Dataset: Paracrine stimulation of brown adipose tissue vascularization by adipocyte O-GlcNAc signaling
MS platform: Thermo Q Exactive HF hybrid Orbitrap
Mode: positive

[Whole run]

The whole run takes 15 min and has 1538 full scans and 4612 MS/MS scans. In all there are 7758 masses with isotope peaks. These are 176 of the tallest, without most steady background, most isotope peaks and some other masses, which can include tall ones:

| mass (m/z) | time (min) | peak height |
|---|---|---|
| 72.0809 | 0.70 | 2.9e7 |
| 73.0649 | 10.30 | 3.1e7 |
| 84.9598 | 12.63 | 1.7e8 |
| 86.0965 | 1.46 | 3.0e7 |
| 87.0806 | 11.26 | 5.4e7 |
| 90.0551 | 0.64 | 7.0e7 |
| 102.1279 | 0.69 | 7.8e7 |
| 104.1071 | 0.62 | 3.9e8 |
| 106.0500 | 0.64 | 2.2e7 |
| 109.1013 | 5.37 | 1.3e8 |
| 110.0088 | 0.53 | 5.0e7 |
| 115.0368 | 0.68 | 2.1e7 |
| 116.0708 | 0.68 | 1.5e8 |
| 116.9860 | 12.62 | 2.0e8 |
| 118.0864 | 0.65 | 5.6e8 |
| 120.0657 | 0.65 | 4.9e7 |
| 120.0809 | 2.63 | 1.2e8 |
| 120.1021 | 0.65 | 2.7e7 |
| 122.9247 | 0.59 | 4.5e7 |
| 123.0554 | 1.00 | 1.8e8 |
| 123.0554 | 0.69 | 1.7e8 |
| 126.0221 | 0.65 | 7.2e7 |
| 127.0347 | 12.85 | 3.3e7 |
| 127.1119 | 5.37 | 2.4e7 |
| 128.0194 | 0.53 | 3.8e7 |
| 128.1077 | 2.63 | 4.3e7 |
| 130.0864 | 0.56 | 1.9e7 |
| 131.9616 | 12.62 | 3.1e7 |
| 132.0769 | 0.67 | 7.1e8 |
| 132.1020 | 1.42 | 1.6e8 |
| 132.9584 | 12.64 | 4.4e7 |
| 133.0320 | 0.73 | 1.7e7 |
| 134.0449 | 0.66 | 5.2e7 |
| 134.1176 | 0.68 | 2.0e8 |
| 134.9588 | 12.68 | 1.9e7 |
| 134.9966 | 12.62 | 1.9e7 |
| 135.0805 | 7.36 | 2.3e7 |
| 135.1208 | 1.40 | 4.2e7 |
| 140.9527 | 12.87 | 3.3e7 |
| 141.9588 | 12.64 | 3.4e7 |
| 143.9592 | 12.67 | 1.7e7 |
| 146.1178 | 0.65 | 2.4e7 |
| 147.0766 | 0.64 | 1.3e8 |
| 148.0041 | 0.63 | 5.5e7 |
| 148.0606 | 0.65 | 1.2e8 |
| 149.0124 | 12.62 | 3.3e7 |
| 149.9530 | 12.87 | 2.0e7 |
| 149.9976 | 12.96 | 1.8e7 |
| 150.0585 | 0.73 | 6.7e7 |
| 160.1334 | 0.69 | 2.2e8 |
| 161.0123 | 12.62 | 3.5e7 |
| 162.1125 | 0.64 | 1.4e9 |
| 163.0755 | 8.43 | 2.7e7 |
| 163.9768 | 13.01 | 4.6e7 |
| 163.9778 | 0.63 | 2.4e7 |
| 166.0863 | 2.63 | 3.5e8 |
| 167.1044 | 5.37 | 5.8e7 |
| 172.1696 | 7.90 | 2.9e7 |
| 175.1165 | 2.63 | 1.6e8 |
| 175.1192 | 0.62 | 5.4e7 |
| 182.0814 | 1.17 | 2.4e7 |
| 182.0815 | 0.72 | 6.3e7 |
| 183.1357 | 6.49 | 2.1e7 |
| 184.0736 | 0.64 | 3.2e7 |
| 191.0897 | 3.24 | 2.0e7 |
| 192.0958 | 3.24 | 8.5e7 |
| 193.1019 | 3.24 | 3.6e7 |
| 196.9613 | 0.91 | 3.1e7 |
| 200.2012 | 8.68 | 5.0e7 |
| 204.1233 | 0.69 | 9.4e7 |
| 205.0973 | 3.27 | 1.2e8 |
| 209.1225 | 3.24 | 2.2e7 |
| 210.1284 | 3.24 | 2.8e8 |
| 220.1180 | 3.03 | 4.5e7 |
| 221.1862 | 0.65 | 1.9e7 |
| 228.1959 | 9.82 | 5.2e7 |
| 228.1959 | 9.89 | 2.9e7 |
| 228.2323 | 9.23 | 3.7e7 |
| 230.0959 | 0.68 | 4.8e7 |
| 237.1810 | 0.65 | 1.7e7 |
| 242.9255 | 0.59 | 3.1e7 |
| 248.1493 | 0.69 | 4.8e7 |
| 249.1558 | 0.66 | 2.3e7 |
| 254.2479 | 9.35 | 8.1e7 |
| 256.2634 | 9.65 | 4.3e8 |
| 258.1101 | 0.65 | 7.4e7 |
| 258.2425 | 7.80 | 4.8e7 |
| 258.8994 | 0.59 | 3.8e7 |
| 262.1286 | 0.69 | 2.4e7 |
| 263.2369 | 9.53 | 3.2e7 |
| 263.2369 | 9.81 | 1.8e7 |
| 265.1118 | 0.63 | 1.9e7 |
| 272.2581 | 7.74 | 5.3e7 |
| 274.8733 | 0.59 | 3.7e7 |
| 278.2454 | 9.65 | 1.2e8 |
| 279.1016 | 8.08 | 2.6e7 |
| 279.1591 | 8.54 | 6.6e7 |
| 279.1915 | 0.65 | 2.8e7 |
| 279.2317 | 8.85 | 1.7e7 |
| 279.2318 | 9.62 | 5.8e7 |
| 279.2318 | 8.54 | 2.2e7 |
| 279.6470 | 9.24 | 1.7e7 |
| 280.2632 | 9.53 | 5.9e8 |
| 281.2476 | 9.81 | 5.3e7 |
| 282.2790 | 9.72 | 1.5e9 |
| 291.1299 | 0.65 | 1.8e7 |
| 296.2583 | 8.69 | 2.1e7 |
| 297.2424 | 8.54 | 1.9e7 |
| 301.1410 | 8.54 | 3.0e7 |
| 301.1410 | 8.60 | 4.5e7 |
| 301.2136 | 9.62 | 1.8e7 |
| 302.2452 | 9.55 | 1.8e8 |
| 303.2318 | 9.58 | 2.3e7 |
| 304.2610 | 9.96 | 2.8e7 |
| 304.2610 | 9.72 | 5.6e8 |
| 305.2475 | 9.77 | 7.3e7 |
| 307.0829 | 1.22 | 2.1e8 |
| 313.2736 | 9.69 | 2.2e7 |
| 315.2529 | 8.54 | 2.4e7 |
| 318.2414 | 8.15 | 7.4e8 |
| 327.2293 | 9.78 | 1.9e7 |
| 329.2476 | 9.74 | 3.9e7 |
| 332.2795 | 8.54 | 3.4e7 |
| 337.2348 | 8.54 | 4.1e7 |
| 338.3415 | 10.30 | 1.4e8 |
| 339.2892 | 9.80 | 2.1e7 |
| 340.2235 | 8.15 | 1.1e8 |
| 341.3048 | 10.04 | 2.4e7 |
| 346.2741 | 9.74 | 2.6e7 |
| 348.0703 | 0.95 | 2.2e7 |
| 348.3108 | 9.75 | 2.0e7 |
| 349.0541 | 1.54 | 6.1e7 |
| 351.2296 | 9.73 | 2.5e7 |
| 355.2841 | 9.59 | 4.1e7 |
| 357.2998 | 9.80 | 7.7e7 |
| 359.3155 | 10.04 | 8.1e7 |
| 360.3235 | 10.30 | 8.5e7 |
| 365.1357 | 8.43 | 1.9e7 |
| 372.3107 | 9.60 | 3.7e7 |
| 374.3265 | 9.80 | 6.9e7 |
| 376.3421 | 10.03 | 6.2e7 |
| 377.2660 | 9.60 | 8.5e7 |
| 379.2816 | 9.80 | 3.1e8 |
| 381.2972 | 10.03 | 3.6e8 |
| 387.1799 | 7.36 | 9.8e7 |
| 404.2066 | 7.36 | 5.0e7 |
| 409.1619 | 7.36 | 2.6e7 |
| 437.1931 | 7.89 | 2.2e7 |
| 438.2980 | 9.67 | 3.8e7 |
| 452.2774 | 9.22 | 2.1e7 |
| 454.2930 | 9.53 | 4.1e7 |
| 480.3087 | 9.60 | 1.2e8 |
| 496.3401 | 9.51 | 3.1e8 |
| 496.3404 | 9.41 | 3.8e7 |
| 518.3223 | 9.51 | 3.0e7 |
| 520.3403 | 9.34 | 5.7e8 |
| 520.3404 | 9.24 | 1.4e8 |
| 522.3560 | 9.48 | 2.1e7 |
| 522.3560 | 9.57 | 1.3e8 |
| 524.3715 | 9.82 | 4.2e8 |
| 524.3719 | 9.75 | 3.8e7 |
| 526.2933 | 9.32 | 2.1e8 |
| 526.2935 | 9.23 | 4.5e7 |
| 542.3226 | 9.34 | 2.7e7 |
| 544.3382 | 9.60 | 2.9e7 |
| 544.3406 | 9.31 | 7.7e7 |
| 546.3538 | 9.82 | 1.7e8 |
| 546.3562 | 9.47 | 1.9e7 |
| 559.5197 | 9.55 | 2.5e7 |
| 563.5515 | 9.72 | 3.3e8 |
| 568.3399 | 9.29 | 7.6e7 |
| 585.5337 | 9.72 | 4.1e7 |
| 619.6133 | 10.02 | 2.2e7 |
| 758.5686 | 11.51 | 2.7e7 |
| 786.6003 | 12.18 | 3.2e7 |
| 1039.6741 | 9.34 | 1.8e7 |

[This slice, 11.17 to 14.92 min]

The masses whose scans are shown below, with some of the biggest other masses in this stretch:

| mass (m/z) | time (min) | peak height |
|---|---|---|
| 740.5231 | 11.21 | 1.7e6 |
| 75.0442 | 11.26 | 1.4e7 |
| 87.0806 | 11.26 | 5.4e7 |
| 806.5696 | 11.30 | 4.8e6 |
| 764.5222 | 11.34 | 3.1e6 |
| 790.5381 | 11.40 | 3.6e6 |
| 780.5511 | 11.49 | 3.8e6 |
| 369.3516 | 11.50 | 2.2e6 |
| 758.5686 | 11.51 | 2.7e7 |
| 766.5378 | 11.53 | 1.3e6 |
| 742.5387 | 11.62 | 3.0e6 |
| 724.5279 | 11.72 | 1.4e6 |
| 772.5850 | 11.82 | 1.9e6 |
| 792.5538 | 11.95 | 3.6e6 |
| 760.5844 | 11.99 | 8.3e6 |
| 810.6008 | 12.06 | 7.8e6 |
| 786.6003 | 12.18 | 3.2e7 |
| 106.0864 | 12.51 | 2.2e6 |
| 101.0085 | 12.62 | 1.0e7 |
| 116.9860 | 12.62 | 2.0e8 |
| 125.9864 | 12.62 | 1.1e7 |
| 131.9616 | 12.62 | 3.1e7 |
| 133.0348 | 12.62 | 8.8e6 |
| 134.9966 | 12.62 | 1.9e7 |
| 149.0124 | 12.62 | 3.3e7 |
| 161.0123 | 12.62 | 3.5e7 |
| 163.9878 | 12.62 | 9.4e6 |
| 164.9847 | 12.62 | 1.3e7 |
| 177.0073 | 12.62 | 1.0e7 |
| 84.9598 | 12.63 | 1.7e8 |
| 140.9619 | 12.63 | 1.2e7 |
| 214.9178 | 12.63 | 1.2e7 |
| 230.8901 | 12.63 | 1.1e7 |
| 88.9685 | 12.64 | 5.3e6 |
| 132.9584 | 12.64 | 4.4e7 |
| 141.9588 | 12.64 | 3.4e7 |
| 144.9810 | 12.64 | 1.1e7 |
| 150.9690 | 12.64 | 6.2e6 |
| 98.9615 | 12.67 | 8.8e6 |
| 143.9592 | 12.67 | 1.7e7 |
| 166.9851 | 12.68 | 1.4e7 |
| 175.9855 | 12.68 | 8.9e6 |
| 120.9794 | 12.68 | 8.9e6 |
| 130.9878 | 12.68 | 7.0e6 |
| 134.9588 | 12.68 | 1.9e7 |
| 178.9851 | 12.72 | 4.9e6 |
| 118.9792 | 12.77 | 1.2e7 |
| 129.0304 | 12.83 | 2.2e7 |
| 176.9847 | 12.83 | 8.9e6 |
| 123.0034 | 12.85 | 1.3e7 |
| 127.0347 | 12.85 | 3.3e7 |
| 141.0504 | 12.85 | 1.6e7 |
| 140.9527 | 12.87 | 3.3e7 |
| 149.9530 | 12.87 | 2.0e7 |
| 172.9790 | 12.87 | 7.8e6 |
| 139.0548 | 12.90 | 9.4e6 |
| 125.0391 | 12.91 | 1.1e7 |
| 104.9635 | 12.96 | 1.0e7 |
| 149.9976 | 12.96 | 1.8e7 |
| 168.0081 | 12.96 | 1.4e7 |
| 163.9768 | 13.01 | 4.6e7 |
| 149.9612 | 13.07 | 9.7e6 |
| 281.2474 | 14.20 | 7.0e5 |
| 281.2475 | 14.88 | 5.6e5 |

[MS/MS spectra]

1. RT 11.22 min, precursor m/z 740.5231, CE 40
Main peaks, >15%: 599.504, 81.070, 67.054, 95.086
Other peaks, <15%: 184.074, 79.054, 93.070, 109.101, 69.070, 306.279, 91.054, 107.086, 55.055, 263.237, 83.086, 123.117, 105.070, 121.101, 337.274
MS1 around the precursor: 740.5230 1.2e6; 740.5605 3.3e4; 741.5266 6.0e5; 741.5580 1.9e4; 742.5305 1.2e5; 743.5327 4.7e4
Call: The ion is C41H75NO8P+. Confidence 1.00.
Peaks:
599.504 C39H67O4+
306.279 C20H36NO+
184.074 C5H15NO4P+
109.101 C8H13+
95.086 C7H11+
93.070 C7H9+
91.054 C7H7+
81.070 C6H9+
79.054 C6H7+
69.070 C5H9+
67.054 C5H7+

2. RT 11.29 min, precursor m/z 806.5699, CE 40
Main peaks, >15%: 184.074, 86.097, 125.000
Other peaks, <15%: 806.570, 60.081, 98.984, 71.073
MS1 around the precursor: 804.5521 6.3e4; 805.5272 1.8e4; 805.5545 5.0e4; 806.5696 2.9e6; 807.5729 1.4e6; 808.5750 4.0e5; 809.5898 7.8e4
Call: phosphatidylcholine; PC 38:6; C46H80NO8P; [M+H]+.
Peaks:
806.570 precursor
184.074 C5H15NO4P+
125.000 C2H6O4P+
86.097 C5H12N+

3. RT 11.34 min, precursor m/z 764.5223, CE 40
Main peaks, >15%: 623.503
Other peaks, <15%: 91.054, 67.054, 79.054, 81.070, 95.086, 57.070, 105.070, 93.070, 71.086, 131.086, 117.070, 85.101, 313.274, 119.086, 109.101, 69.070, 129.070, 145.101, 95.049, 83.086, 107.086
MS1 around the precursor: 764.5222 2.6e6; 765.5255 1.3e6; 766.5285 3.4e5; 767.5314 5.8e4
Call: [M+H]+ of PE 38:6, C43H74NO8P (rule-based lipid annotation).
Peaks:
131.086 C10H11+
117.070 C9H9+
105.070 C8H9+
95.086 C7H11+
93.070 C7H9+
91.054 C7H7+
81.070 C6H9+
79.054 C6H7+
71.086 C5H11+
67.054 C5H7+
57.070 C4H9+

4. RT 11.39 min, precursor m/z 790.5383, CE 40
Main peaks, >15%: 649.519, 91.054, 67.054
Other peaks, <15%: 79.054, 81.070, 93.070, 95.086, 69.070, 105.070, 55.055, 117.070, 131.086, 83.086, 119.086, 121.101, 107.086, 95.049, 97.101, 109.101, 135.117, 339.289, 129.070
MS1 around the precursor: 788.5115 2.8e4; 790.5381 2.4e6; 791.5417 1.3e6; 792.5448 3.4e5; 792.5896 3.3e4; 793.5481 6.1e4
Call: Lipid: PE 40:7 (C45H76NO8P, [M+H]+).
Peaks:
649.519 C43H69O4+
131.086 C10H11+
121.101 C9H13+
119.086 C9H11+
117.070 C9H9+
109.101 C8H13+
107.086 C8H11+
105.070 C8H9+
97.101 C7H13+
95.086 C7H11+
95.049 C6H7O+
93.070 C7H9+
91.054 C7H7+
83.086 C6H11+
81.070 C6H9+
79.054 C6H7+
69.070 C5H9+
67.054 C5H7+
55.055 C4H7+

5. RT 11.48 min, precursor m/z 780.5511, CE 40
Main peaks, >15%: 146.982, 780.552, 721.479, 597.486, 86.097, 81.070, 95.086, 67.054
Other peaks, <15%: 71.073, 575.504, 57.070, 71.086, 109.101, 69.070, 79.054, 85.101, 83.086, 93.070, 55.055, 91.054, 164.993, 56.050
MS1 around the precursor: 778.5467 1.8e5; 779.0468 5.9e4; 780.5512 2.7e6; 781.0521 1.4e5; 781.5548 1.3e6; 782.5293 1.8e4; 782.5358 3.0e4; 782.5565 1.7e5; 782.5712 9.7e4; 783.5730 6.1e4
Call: Ion C42H80NNaO8P+, likely [M+Na]+ of C42H80NO8P; structure open. Confidence 0.90.
Peaks:
780.552 precursor
721.479 C39H71NaO8P+ loss of C3H9N
146.982 C2H5NaO4P+
109.101 C8H13+
95.086 C7H11+
93.070 C7H9+
86.097 C5H12N+
85.101 C6H13+
83.086 C6H11+
81.070 C6H9+
79.054 C6H7+
71.086 C5H11+
69.070 C5H9+
67.054 C5H7+
57.070 C4H9+
55.055 C4H7+

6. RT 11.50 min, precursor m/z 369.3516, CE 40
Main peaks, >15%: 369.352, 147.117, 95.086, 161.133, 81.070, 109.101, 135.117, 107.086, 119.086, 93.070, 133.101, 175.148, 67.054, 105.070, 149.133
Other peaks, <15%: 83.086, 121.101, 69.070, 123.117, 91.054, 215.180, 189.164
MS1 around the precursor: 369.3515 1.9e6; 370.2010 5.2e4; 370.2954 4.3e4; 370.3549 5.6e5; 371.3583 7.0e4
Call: The ion is C27H45+. Confidence 1.00. Likely class: Steroids and steroid derivatives.
Peaks:
369.352 precursor
215.180 C16H23+
189.164 C14H21+
175.148 C13H19+
161.133 C12H17+
149.133 C11H17+
147.117 C11H15+
135.117 C10H15+
133.101 C10H13+
123.117 C9H15+
121.101 C9H13+
119.086 C9H11+
109.101 C8H13+
107.086 C8H11+
105.070 C8H9+
95.086 C7H11+
93.070 C7H9+
91.054 C7H7+
83.086 C6H11+
81.070 C6H9+
69.070 C5H9+
67.054 C5H7+

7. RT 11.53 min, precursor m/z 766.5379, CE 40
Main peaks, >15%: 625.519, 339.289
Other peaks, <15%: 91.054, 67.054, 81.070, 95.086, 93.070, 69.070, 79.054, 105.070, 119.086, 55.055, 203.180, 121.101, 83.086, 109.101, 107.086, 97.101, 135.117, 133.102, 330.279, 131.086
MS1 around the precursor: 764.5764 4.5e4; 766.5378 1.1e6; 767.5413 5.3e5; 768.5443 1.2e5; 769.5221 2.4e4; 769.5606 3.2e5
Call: Fragments are those of a phosphatidylethanolamine. Mass fits PE 38:5, C43H76NO8P, as [M+H]+. Sum composition; the individual chains are not resolved.
Peaks:
625.519 C41H69O4+
339.289 C21H39O3+
203.180 C15H23+
121.101 C9H13+
119.086 C9H11+
105.070 C8H9+
95.086 C7H11+
93.070 C7H9+
91.054 C7H7+
83.086 C6H11+
81.070 C6H9+
79.054 C6H7+
69.070 C5H9+
67.054 C5H7+
55.055 C4H7+

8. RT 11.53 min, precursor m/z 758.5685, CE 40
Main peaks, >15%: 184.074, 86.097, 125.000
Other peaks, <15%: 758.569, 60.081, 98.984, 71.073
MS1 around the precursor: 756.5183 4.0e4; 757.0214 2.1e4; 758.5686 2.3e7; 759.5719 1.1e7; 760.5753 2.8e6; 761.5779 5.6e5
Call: Elutes with scan 5, and the two masses fit one molecule, C42H80NO8P, as [M+Na]+ there and [M+H]+ here. [M+H]+ of PC 34:2, C42H80NO8P (rule-based lipid annotation). Only the total of carbons and double bonds is known.
Peaks:
758.569 precursor
184.074 C5H15NO4P+
125.000 C2H6O4P+
86.097 C5H12N+

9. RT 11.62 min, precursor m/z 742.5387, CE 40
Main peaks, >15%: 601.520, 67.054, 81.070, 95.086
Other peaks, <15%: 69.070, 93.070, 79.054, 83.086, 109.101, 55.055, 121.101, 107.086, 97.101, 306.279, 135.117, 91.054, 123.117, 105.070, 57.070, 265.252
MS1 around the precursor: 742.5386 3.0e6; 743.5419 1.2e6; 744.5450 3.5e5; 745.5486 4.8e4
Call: phosphatidylethanolamine; PE 36:3; C41H76NO8P; [M+H]+.
Peaks:
601.520 C39H69O4+
121.101 C9H13+
109.101 C8H13+
107.086 C8H11+
97.101 C7H13+
95.086 C7H11+
93.070 C7H9+
83.086 C6H11+
81.070 C6H9+
79.054 C6H7+
69.070 C5H9+
67.054 C5H7+
55.055 C4H7+

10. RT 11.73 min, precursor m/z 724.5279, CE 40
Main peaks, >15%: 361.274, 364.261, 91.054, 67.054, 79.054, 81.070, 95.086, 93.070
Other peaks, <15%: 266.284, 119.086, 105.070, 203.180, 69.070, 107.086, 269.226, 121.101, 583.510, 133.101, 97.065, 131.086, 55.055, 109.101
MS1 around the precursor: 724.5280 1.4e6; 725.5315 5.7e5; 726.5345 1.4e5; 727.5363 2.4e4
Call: [M+H]+ of PE O-36:5, C41H74NO7P. Confidence 0.98.
Peaks:
583.510 C39H67O3+
364.261 C18H39NO4P+
361.274 C23H37O3+
269.226 C20H29+
266.284 C18H36N+
203.180 C15H23+
133.101 C10H13+
131.086 C10H11+
121.101 C9H13+
119.086 C9H11+
109.101 C8H13+
107.086 C8H11+
105.070 C8H9+
97.065 C6H9O+
95.086 C7H11+
93.070 C7H9+
91.054 C7H7+
81.070 C6H9+
79.054 C6H7+
69.070 C5H9+
67.054 C5H7+
55.055 C4H7+

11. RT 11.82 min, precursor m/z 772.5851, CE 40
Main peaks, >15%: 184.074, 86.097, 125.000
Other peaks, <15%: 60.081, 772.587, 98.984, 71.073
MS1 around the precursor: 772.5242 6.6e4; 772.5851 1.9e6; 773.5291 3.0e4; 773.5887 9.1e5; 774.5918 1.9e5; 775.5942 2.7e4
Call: The ion is C43H83NO8P+. Confidence 0.99.
Peaks:
772.587 precursor
184.074 C5H15NO4P+
125.000 C2H6O4P+
86.097 C5H12N+

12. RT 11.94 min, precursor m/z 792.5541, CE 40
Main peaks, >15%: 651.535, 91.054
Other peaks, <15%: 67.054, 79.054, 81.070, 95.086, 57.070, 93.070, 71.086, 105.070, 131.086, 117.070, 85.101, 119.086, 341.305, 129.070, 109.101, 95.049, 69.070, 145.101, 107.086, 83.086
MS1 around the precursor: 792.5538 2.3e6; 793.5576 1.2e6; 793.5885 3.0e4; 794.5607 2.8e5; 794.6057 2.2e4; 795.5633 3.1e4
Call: [M+H]+ of PE 40:6, C45H78NO8P (rule-based lipid annotation). Sum composition; the individual chains are not resolved.
Peaks:
651.535 C43H71O4+
131.086 C10H11+
119.086 C9H11+
117.070 C9H9+
105.070 C8H9+
95.086 C7H11+
93.070 C7H9+
91.054 C7H7+
85.101 C6H13+
81.070 C6H9+
79.054 C6H7+
71.086 C5H11+
67.054 C5H7+
57.070 C4H9+

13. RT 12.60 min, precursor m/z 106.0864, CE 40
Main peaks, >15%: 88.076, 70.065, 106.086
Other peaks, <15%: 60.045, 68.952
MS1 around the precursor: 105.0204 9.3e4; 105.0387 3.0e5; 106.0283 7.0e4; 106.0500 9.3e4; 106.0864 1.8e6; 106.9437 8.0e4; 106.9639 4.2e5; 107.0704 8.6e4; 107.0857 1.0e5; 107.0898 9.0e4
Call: Diethanolamine, OCCNCCO; C4H11NO2, [M+H]+. No standard was run. Confidence 0.92. Likely class: Organonitrogen compounds.
Structure candidates for C4H11NO2 [M+H]+, most likely first:
Diethanolamine, OCCNCCO, p=0.92
not listed, p=0.08
Peaks:
106.086 precursor
88.076 C4H10NO+ loss of H2O
70.065 C4H8N+ loss of 2 H2O
60.045 C2H6NO+ loss of C2H6O

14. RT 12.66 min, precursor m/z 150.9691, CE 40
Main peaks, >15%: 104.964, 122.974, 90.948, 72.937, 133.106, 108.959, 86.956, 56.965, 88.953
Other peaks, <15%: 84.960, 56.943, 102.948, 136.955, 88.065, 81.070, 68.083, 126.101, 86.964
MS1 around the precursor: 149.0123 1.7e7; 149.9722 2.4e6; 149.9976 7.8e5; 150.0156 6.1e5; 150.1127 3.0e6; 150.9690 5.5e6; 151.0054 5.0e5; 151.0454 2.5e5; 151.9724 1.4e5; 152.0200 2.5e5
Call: Likely inorganic or metal-containing ion. Confidence 0.80.

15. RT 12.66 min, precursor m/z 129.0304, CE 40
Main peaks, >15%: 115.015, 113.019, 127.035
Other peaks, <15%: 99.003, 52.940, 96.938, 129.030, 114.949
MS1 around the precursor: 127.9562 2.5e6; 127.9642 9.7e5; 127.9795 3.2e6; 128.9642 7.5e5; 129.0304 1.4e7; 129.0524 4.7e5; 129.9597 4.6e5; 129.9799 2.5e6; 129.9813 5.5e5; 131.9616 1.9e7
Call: Probably not a sample metabolite as such: magnesium adduct ion, MgC6H5N2+. This scan alone may not settle the call. Confidence 0.92.

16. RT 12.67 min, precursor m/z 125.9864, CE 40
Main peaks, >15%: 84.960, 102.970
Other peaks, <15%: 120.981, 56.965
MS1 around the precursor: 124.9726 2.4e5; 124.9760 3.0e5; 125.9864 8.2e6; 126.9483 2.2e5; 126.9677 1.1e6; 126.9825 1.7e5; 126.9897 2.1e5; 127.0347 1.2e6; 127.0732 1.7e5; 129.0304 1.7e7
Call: Probably not a sample metabolite as such: calcium adduct ion, CaC3H4NO2+. Confidence 0.65.

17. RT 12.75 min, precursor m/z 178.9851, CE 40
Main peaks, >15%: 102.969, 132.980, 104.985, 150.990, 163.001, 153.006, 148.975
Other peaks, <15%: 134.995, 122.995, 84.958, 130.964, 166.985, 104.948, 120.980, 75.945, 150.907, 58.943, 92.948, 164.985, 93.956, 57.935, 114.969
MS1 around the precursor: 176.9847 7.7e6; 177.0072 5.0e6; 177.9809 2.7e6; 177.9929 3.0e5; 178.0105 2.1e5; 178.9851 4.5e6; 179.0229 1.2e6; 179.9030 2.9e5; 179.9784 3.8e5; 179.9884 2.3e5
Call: Likely inorganic or metal-containing ion. Confidence 0.80.

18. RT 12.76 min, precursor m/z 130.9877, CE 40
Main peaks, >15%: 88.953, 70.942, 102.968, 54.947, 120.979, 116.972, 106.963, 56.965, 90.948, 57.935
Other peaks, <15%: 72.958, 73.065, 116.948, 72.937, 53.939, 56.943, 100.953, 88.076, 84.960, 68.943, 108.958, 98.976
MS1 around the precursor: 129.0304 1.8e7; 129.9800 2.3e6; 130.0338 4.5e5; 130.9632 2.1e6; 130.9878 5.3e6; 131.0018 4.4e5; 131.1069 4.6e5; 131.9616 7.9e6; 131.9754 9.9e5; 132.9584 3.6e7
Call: Likely inorganic or metal-containing ion. Confidence 0.80.

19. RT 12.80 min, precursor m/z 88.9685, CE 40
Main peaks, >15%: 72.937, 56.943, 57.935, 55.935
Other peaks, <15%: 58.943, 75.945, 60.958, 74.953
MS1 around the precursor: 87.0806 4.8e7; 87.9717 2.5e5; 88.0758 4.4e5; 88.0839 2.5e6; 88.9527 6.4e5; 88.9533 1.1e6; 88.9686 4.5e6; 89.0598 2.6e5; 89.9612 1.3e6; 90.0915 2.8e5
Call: Likely inorganic or metal-containing ion. Confidence 0.80.

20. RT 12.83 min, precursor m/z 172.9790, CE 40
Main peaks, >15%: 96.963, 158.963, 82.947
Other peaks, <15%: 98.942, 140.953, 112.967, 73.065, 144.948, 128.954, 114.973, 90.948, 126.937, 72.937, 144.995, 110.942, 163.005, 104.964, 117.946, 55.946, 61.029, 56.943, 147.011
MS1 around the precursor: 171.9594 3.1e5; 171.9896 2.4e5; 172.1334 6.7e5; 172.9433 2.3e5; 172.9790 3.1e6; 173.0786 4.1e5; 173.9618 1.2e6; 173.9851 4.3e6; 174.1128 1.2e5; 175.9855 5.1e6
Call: Likely inorganic or metal-containing ion. Confidence 0.80.

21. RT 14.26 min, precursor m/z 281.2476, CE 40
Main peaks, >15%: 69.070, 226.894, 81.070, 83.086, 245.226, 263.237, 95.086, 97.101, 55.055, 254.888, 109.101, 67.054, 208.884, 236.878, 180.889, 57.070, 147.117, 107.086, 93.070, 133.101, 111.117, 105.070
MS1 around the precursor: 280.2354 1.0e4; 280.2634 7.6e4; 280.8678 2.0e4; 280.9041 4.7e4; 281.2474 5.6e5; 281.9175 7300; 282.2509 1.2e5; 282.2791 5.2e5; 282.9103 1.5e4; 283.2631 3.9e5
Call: The ion is C18H33O2+. Confidence 1.00.
Peaks:
263.237 C18H31O+ loss of H2O
245.226 C18H29+ loss of 2 H2O
147.117 C11H15+
133.101 C10H13+
111.117 C8H15+
109.101 C8H13+
107.086 C8H11+
105.070 C8H9+
97.101 C7H13+
95.086 C7H11+
93.070 C7H9+
83.086 C6H11+
81.070 C6H9+
69.070 C5H9+
67.054 C5H7+
57.070 C4H9+
55.055 C4H7+

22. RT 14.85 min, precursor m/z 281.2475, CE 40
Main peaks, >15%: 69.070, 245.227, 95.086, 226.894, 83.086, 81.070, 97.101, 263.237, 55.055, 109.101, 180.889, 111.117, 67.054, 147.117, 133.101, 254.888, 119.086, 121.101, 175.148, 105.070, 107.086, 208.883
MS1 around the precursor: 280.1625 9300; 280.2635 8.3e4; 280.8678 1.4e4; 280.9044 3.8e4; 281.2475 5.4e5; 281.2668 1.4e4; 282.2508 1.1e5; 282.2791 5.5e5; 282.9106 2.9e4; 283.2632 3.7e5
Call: The ion is C18H33O2+. Confidence 1.00.
Peaks:
263.237 C18H31O+ loss of H2O
245.227 C18H29+ loss of 2 H2O
147.117 C11H15+
133.101 C10H13+
121.101 C9H13+
119.086 C9H11+
111.117 C8H15+
109.101 C8H13+
107.086 C8H11+
105.070 C8H9+
97.101 C7H13+
95.086 C7H11+
83.086 C6H11+
81.070 C6H9+
69.070 C5H9+
67.054 C5H7+
55.055 C4H7+

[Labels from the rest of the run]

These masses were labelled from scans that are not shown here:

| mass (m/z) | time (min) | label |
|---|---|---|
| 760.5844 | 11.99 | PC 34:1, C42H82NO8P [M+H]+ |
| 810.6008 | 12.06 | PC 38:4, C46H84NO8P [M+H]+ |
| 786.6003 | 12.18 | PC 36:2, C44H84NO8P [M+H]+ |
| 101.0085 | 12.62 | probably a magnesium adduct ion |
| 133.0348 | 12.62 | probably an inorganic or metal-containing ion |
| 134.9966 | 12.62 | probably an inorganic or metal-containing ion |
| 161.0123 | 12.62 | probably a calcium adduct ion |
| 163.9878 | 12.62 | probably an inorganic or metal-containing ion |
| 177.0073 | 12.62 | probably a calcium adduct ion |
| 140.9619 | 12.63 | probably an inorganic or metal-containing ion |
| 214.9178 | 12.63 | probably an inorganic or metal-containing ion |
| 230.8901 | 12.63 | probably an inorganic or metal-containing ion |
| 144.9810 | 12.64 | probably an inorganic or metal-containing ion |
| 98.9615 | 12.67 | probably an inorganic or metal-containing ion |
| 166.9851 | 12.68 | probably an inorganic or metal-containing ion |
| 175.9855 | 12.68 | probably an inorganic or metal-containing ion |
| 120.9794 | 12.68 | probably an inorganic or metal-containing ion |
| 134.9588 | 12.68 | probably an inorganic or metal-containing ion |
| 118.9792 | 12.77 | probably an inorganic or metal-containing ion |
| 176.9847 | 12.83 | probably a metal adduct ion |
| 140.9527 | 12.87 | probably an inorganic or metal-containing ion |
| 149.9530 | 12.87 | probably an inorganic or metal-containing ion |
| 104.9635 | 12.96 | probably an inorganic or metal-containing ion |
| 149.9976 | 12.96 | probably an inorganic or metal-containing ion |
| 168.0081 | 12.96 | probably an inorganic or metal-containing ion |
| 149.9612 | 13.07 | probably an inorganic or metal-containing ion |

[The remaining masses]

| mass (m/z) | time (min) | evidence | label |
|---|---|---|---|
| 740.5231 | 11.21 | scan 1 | C41H75NO8P+ |
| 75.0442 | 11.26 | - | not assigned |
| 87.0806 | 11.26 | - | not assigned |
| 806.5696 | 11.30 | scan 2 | PC 38:6, C46H80NO8P [M+H]+ |
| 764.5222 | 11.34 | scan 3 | PE 38:6, C43H74NO8P [M+H]+ |
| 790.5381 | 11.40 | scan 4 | PE 40:7, C45H76NO8P [M+H]+ |
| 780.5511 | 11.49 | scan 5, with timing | probably [M+Na]+ of the molecule that gives 758.5686 (PC 34:2) |
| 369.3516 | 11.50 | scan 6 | C27H45+ |
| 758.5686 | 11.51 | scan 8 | PC 34:2, C42H80NO8P [M+H]+ |
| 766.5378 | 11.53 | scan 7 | PE 38:5, C43H76NO8P [M+H]+ |
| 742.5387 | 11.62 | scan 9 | PE 36:3, C41H76NO8P [M+H]+ |
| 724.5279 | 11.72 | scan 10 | PE O-36:5, C41H74NO7P [M+H]+ |
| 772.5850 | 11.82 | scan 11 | C43H83NO8P+ |
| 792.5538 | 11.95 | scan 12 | PE 40:6, C45H78NO8P [M+H]+ |
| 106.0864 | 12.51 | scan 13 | Diethanolamine, C4H11NO2 [M+H]+, usually a lab contaminant |
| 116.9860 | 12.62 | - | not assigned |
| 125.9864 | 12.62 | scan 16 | probably a calcium adduct ion |
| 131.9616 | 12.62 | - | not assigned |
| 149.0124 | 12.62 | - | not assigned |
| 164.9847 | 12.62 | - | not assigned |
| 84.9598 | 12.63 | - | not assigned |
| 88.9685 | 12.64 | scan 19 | probably an inorganic or metal-containing ion |
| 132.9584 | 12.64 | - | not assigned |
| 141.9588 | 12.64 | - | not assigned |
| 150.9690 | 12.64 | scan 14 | probably an inorganic or metal-containing ion |
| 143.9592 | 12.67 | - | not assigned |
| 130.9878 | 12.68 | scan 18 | probably an inorganic or metal-containing ion |
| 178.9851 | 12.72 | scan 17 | probably an inorganic or metal-containing ion |
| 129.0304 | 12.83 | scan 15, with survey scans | probably an isotope peak of 127.0347 |
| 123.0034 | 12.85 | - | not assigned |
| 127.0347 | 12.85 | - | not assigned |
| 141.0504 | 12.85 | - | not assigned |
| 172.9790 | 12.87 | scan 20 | probably an inorganic or metal-containing ion |
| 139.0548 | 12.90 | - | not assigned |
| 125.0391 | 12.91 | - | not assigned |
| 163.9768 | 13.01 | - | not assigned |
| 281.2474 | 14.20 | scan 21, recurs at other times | C18H33O2+ (perhaps background, or a peak's tail) |
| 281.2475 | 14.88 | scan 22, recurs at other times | C18H33O2+ (perhaps background, or a peak's tail) |

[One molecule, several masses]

- At 11.51 min, 2 masses probably come from one molecule, PC 34:2 (C42H80NO8P): 758.5686 [M+H]+ and 780.5511 [M+Na]+.